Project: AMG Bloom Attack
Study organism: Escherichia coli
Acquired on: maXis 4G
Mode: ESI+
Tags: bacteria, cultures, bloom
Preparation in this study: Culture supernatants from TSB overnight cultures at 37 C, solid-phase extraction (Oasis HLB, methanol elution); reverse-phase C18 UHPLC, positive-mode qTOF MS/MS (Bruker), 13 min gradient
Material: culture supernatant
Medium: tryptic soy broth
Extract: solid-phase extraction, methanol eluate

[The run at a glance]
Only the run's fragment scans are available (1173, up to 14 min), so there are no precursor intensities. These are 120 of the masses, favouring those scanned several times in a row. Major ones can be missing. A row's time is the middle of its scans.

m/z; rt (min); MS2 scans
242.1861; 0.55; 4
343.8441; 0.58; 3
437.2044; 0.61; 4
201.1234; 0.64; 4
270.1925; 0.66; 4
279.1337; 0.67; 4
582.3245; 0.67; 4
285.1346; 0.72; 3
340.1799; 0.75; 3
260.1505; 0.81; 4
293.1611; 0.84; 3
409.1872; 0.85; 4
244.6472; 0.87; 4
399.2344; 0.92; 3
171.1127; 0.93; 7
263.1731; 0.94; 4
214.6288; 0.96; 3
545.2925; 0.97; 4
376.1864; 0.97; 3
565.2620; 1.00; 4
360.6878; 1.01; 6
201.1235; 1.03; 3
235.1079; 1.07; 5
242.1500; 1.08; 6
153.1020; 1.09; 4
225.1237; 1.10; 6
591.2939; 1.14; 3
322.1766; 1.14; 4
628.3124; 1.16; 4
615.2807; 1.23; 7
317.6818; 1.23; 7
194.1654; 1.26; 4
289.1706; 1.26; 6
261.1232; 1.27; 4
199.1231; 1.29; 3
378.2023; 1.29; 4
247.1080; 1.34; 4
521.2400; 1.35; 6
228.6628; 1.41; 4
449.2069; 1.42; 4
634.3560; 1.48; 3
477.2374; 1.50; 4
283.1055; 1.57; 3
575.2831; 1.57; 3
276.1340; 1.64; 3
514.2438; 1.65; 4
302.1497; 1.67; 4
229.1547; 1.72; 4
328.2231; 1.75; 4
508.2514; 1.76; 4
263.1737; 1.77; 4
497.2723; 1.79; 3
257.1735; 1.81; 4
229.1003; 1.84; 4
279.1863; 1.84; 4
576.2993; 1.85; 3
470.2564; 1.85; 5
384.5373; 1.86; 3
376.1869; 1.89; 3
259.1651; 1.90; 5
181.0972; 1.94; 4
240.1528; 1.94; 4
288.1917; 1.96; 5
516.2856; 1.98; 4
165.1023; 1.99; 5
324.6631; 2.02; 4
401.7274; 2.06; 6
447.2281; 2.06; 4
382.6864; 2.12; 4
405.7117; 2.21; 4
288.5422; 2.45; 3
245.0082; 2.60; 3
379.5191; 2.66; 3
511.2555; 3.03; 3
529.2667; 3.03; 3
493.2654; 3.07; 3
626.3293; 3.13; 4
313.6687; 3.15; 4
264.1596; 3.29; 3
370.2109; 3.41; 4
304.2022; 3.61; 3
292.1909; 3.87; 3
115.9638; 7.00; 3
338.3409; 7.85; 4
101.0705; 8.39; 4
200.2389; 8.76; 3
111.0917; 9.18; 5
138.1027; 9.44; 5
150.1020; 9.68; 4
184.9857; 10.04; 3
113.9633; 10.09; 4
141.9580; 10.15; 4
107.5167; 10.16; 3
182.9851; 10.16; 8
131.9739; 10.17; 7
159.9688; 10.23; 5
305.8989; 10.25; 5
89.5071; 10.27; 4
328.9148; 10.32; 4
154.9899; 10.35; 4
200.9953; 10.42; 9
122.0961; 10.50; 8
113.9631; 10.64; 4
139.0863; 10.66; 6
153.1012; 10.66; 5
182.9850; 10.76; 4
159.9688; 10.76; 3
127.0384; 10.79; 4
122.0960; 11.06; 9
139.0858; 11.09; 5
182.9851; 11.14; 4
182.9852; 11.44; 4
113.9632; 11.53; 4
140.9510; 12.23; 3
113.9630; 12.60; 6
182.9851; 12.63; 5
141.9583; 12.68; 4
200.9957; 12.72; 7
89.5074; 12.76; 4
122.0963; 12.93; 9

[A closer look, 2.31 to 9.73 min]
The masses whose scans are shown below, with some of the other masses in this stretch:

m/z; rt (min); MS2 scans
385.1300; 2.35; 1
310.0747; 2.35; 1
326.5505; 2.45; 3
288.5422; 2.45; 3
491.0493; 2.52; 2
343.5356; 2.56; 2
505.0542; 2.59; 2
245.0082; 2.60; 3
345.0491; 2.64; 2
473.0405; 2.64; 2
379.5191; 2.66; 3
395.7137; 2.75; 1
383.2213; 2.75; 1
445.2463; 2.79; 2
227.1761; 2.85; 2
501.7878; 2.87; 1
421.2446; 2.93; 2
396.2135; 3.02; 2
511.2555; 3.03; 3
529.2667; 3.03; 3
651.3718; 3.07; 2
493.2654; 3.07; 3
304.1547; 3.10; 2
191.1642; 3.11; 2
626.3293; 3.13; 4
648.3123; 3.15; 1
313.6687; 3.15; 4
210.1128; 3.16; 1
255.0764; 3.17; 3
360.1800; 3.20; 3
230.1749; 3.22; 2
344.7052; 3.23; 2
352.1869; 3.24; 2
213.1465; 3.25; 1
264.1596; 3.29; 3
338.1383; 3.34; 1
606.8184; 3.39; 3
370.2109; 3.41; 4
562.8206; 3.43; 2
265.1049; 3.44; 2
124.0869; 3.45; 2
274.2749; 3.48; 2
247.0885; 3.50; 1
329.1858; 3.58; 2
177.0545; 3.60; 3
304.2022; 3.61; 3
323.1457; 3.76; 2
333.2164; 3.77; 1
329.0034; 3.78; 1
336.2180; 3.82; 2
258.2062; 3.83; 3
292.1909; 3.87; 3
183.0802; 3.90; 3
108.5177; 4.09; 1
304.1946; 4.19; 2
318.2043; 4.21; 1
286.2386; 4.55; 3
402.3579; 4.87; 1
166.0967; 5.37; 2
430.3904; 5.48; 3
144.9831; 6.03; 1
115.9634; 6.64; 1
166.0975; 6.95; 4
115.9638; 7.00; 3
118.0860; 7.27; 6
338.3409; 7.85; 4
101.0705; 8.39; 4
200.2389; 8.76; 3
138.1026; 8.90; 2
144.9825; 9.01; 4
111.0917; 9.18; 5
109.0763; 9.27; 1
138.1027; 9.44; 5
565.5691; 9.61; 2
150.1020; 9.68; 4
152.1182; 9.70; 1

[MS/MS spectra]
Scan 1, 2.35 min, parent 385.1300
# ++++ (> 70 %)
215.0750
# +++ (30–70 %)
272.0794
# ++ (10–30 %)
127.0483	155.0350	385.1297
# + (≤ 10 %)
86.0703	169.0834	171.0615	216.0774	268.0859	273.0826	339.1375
Unknown.

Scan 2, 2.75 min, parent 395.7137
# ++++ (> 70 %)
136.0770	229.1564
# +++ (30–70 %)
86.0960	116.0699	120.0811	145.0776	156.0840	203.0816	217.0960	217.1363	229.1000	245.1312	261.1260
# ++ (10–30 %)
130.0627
Fragments with one fitting formula: 120.0811 C8H10N+, 116.0699 C5H10NO2+, 86.0960 C5H12N+. Possible markers: 120.0811 (phenylalanine immonium), 86.0960 (leucine or isoleucine immonium).

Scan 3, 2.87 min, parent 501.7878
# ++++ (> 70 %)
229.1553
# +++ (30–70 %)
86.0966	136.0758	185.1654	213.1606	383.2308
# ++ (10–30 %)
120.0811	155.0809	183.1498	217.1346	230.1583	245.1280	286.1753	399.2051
Fragments with one fitting formula: 120.0811 C8H10N+, 86.0966 C5H12N+. Possible markers: 120.0811 (phenylalanine immonium), 86.0966 (leucine or isoleucine immonium).

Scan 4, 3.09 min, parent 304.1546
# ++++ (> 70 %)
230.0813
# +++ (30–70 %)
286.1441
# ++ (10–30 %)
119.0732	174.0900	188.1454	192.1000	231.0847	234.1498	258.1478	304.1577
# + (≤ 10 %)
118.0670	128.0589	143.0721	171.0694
C17H22NO4+; most likely C17H21NO4 as [M+H]+. No structure assigned.
Fragment ions: 174.0900 = C11H12NO+ (loss of C6H10O3) | 192.1000 = C11H14NO2+ (loss of C6H8O2) | 230.0813 = C13H12NO3+ (loss of C4H10O) | 234.1498 = C14H20NO2+ (loss of C3H2O2) | 258.1478 = C16H20NO2+ (loss of CH2O2) | 286.1441 = C17H20NO3+ (loss of H2O)

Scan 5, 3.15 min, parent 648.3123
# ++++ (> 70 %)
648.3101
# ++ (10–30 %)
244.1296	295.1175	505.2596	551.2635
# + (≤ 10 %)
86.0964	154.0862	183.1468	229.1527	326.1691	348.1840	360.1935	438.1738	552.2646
C31H43N7NaO7+; most likely C31H43N7O7 as [M+Na]+. No structure assigned. Likely class: Carboxylic acids and derivatives. This ion alone may not settle the call.
Fragment ions: 86.0964 = C5H12N+ | 154.0862 = C8H12NO2+ | 551.2635 = C28H35N6O6+ (loss of C3H8NNaO) | 648.3101 = C31H43N7NaO7+ (precursor)

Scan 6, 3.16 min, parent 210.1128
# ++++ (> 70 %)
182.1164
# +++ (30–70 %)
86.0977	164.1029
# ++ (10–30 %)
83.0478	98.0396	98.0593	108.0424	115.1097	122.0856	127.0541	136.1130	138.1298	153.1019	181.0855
Composition C11H16NO3+; not identified further.

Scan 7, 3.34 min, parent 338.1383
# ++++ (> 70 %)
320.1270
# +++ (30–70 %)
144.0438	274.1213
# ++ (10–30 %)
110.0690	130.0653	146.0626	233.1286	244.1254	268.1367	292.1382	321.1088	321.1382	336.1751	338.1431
Best ion formula, uncertain: C20H20NO4+.
Fragment ions: 130.0653 = C9H8N+ | 144.0438 = C9H6NO+ (loss of C11H14O3) | 274.1213 = C19H16NO+ (loss of CH2O2 + H2O) | 320.1270 = C20H18NO3+ (loss of H2O) | 321.1088 = C20H17O4+ (loss of NH3)

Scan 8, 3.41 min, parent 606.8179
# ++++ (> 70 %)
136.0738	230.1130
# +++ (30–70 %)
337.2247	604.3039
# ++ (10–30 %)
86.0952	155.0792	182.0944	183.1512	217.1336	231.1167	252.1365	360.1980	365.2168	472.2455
Fragments with one fitting formula: 86.0952 C5H12N+. Possible markers: 86.0952 (leucine or isoleucine immonium).

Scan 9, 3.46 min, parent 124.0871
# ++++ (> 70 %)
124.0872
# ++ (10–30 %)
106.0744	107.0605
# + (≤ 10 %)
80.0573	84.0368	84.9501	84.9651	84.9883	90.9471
C6H10N3+; most likely C6H9N3 as [M+H]+. No structure assigned.

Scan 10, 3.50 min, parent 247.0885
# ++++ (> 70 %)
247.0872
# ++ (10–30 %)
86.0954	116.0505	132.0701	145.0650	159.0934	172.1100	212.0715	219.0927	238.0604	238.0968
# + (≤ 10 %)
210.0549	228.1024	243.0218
Best ion formula, uncertain: C16H11N2O+. This scan alone may not settle the call.

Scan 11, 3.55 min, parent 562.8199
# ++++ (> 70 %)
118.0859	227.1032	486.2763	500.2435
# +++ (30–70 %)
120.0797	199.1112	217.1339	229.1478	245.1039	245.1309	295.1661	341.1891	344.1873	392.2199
Fragments with one fitting formula: 118.0859 C5H12NO2+.

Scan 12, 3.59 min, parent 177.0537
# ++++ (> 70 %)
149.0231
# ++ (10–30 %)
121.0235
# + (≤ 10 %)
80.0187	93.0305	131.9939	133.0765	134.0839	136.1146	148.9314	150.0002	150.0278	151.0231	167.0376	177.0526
Tentatively Monoethyl phthalate, CCOC(=O)c1ccccc1C(=O)O (C10H10O4, [M+H-H2O]+). Likely class: Benzene and substituted derivatives. This scan alone may not settle the call.
Fragment ions: 149.0231 = C8H5O3+ (loss of C2H4) | 177.0526 = C10H9O3+ (precursor)
Candidates for C10H10O4 [M+H-H2O]+, with the chance of each: 55% Monoethyl phthalate, CCOC(=O)c1ccccc1C(=O)O | 45% something else

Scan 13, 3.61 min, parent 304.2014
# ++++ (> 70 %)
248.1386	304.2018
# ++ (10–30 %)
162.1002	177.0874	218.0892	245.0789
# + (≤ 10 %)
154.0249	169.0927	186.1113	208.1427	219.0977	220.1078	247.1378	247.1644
Best ion formula, uncertain: C17H26N3O2+. This scan alone may not settle the call.
Fragment ions: 208.1427 = C11H18N3O+ (loss of C6H8O) | 220.1078 = C11H14N3O2+ (loss of C6H12) | 248.1386 = C13H18N3O2+ (loss of C4H8) | 304.2018 = C17H26N3O2+ (precursor)

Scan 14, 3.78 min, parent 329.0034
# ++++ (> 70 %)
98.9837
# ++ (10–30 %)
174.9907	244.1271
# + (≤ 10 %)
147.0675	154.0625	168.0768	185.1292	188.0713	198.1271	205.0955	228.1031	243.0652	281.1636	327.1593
Tentatively sultiame, NS(=O)(=O)c1ccc(N2CCCCS2(=O)=O)cc1 (C10H14N2O4S2, [M+K]+). Likely class: Benzene and substituted derivatives.
Fragment ions: 98.9837 = C2H4KO2+ | 174.9907 = C6H4KN2O2+ (loss of C4H10O2S2)
Candidates for C10H14N2O4S2 [M+K]+, with the chance of each: 58% sultiame, NS(=O)(=O)c1ccc(N2CCCCS2(=O)=O)cc1 | 42% something else

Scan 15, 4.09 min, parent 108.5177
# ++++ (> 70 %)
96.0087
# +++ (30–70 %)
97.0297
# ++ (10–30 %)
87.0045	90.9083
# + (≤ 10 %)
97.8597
Unassigned.

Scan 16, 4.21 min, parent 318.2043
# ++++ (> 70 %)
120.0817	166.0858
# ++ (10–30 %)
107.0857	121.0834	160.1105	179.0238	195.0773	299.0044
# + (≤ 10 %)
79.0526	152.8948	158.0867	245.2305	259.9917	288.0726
Best ion formula, uncertain: C19H28NO3+. Likely class: Carboxylic acids and derivatives.
Fragment ions: 79.0526 = C6H7+ | 107.0857 = C8H11+ | 120.0817 = C8H10N+ (loss of C11H18O3) | 160.1105 = C11H14N+ (loss of C8H14O3) | 166.0858 = C9H12NO2+ (loss of C10H16O)

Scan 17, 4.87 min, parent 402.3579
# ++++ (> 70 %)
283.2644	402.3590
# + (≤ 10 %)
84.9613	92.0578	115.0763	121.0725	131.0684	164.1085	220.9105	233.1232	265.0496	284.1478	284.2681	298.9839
[M]+ of C23H48NO4; a weak lead is 2-hexadecanoyloxyethyl-bis(2-hydroxyethyl)-methylazanium, CCCCCCCCCCCCCCCC(=O)OCC[N+](C)(CCO)CCO or something close to it. This scan alone may not settle the call.
Fragment ions: 115.0763 = C6H11O2+ | 283.2644 = C18H35O2+ (loss of C5H13NO2) | 402.3590 = C23H48NO4+ (precursor)

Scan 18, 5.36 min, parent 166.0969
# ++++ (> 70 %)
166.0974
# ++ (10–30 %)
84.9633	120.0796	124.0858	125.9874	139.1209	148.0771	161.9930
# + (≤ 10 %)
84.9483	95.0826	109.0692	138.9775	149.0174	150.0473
Composition C8H12N3O+; not identified further. This scan alone may not settle the call.

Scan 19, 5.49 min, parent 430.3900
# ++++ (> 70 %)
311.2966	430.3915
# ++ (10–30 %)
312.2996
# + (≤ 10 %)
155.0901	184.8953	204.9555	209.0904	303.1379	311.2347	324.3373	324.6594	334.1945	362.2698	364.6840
Best ion formula, uncertain: C25H52NO4+.
Fragment ions: 311.2966 = C20H39O2+ (loss of C5H13NO2) | 430.3915 = C25H52NO4+ (precursor)

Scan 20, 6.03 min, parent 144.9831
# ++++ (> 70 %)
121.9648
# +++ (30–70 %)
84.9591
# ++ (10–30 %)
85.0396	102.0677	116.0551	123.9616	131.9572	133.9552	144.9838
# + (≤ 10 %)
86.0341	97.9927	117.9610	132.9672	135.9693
Likely inorganic or metal-containing ion.

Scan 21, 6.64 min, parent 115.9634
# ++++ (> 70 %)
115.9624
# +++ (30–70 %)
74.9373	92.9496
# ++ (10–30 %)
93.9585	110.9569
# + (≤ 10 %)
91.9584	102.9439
Likely inorganic or metal-containing ion. This scan alone may not settle the call.

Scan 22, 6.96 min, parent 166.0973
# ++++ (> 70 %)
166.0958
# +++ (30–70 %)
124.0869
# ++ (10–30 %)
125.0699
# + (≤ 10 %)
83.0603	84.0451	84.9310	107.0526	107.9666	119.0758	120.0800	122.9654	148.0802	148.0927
C8H12N3O+; most likely C8H11N3O as [M+H]+. No structure assigned.
Fragment ions: 83.0603 = C4H7N2+ (loss of C4H5NO) | 84.0451 = C4H6NO+ (loss of C4H6N2) | 124.0869 = C6H10N3+ (loss of C2H2O) | 125.0699 = C6H9N2O+ (loss of C2H3N) | 166.0958 = C8H12N3O+ (precursor)

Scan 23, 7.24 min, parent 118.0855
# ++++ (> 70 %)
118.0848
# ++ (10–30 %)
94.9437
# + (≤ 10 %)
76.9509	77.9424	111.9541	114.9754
Best ion formula, uncertain: C5H12NO2+.

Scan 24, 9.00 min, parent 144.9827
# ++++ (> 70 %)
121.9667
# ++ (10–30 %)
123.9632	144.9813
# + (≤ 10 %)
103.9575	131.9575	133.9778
Likely inorganic or metal-containing ion.

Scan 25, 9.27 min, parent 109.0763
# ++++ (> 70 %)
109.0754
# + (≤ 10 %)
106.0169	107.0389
Best ion formula, uncertain: C6H9N2+. This scan alone may not settle the call.

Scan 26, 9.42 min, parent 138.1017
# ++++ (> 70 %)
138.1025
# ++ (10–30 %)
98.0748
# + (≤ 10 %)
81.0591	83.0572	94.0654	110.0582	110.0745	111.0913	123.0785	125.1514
Best ion formula, uncertain: C7H12N3+. This scan alone may not settle the call.

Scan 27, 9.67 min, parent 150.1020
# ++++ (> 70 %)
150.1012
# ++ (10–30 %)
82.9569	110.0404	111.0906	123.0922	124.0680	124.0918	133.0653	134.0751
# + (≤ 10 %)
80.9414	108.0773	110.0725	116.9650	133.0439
Best ion formula, uncertain: C8H12N3+. This scan alone may not settle the call.

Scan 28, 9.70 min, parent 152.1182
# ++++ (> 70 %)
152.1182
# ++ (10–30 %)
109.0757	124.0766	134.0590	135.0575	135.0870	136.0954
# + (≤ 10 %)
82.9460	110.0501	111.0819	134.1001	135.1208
Best ion formula, uncertain: C8H14N3+. This ion alone may not settle the call.

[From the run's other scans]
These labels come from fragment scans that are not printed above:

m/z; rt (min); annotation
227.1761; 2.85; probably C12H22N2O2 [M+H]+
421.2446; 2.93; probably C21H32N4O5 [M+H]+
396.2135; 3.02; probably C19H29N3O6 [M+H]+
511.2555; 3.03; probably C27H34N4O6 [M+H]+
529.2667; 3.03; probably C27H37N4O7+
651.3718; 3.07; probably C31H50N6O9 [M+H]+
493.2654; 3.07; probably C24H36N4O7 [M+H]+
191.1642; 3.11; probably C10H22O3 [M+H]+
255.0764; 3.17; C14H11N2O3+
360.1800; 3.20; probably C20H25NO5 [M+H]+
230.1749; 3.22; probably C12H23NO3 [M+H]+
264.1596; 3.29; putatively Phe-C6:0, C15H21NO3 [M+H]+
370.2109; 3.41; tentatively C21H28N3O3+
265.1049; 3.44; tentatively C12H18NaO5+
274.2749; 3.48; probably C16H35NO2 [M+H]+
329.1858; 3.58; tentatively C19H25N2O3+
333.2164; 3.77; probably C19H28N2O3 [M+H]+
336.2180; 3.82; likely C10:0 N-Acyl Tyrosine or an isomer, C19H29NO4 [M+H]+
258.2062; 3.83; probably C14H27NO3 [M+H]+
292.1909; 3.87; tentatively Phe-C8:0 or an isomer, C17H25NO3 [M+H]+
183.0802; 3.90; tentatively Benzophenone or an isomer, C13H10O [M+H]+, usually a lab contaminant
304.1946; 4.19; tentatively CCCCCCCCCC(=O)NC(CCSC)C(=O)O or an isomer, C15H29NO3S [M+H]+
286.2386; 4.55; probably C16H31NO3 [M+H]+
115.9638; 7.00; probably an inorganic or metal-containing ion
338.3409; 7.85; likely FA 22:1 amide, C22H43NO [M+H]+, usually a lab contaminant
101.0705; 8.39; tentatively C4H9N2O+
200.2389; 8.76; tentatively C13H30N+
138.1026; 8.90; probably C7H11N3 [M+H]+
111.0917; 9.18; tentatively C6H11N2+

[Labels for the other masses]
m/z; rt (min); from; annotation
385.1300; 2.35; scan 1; unlabelled
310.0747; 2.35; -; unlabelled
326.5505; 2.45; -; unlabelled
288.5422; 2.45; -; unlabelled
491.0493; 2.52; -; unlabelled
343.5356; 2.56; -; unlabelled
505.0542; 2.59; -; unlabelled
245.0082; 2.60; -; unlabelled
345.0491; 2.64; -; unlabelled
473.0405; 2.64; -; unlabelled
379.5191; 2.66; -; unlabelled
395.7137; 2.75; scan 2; unlabelled
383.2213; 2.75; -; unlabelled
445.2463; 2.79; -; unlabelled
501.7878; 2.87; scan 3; unlabelled
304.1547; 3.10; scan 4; probably C17H21NO4 [M+H]+
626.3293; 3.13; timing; probably [M+H]+ of the molecule that gives 648.3123 (C31H43N7O7)
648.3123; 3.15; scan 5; probably C31H43N7O7 [M+Na]+
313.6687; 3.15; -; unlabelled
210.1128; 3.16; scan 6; probably C11H16NO3+
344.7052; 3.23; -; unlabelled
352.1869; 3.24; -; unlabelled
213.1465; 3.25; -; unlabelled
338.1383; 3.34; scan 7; tentatively C20H20NO4+
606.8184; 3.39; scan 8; unlabelled
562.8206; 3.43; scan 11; unlabelled
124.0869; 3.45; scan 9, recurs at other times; probably C6H9N3 [M+H]+ (perhaps background, or a peak's tail)
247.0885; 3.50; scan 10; tentatively C16H11N2O+
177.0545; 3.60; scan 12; tentatively Monoethyl phthalate, C10H10O4 [M+H-H2O]+, usually a lab contaminant
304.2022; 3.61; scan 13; tentatively C17H26N3O2+
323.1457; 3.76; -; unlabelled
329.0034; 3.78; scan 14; tentatively sultiame, C10H14N2O4S2 [M+K]+
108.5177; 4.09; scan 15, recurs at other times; unlabelled (perhaps background, or a peak's tail)
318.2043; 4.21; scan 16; tentatively C19H28NO3+
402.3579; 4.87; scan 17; tentatively 2-hexadecanoyloxyethyl-bis(2-hydroxyethyl)-methylazanium or an isomer, C23H48NO4 [M]+, usually a lab contaminant
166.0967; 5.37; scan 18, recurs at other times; probably C8H12N3O+ (perhaps background, or a peak's tail)
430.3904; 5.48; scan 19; tentatively C25H52NO4+
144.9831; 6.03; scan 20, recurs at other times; probably an inorganic or metal-containing ion (perhaps background, or a peak's tail)
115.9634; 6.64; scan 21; probably an inorganic or metal-containing ion
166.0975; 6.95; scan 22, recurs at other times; probably C8H11N3O [M+H]+ (perhaps background, or a peak's tail)
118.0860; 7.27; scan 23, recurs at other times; tentatively C5H12NO2+ (perhaps background, or a peak's tail)
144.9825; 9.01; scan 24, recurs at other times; probably an inorganic or metal-containing ion (perhaps background, or a peak's tail)
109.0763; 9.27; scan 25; tentatively C6H9N2+
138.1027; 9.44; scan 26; tentatively C7H12N3+
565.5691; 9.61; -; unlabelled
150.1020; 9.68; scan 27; tentatively C8H12N3+
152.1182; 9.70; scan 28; tentatively C8H14N3+

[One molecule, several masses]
- At 3.15 min, 2 masses probably come from one molecule, C31H43N7O7: 648.3123 [M+Na]+ and 626.3293 [M+H]+.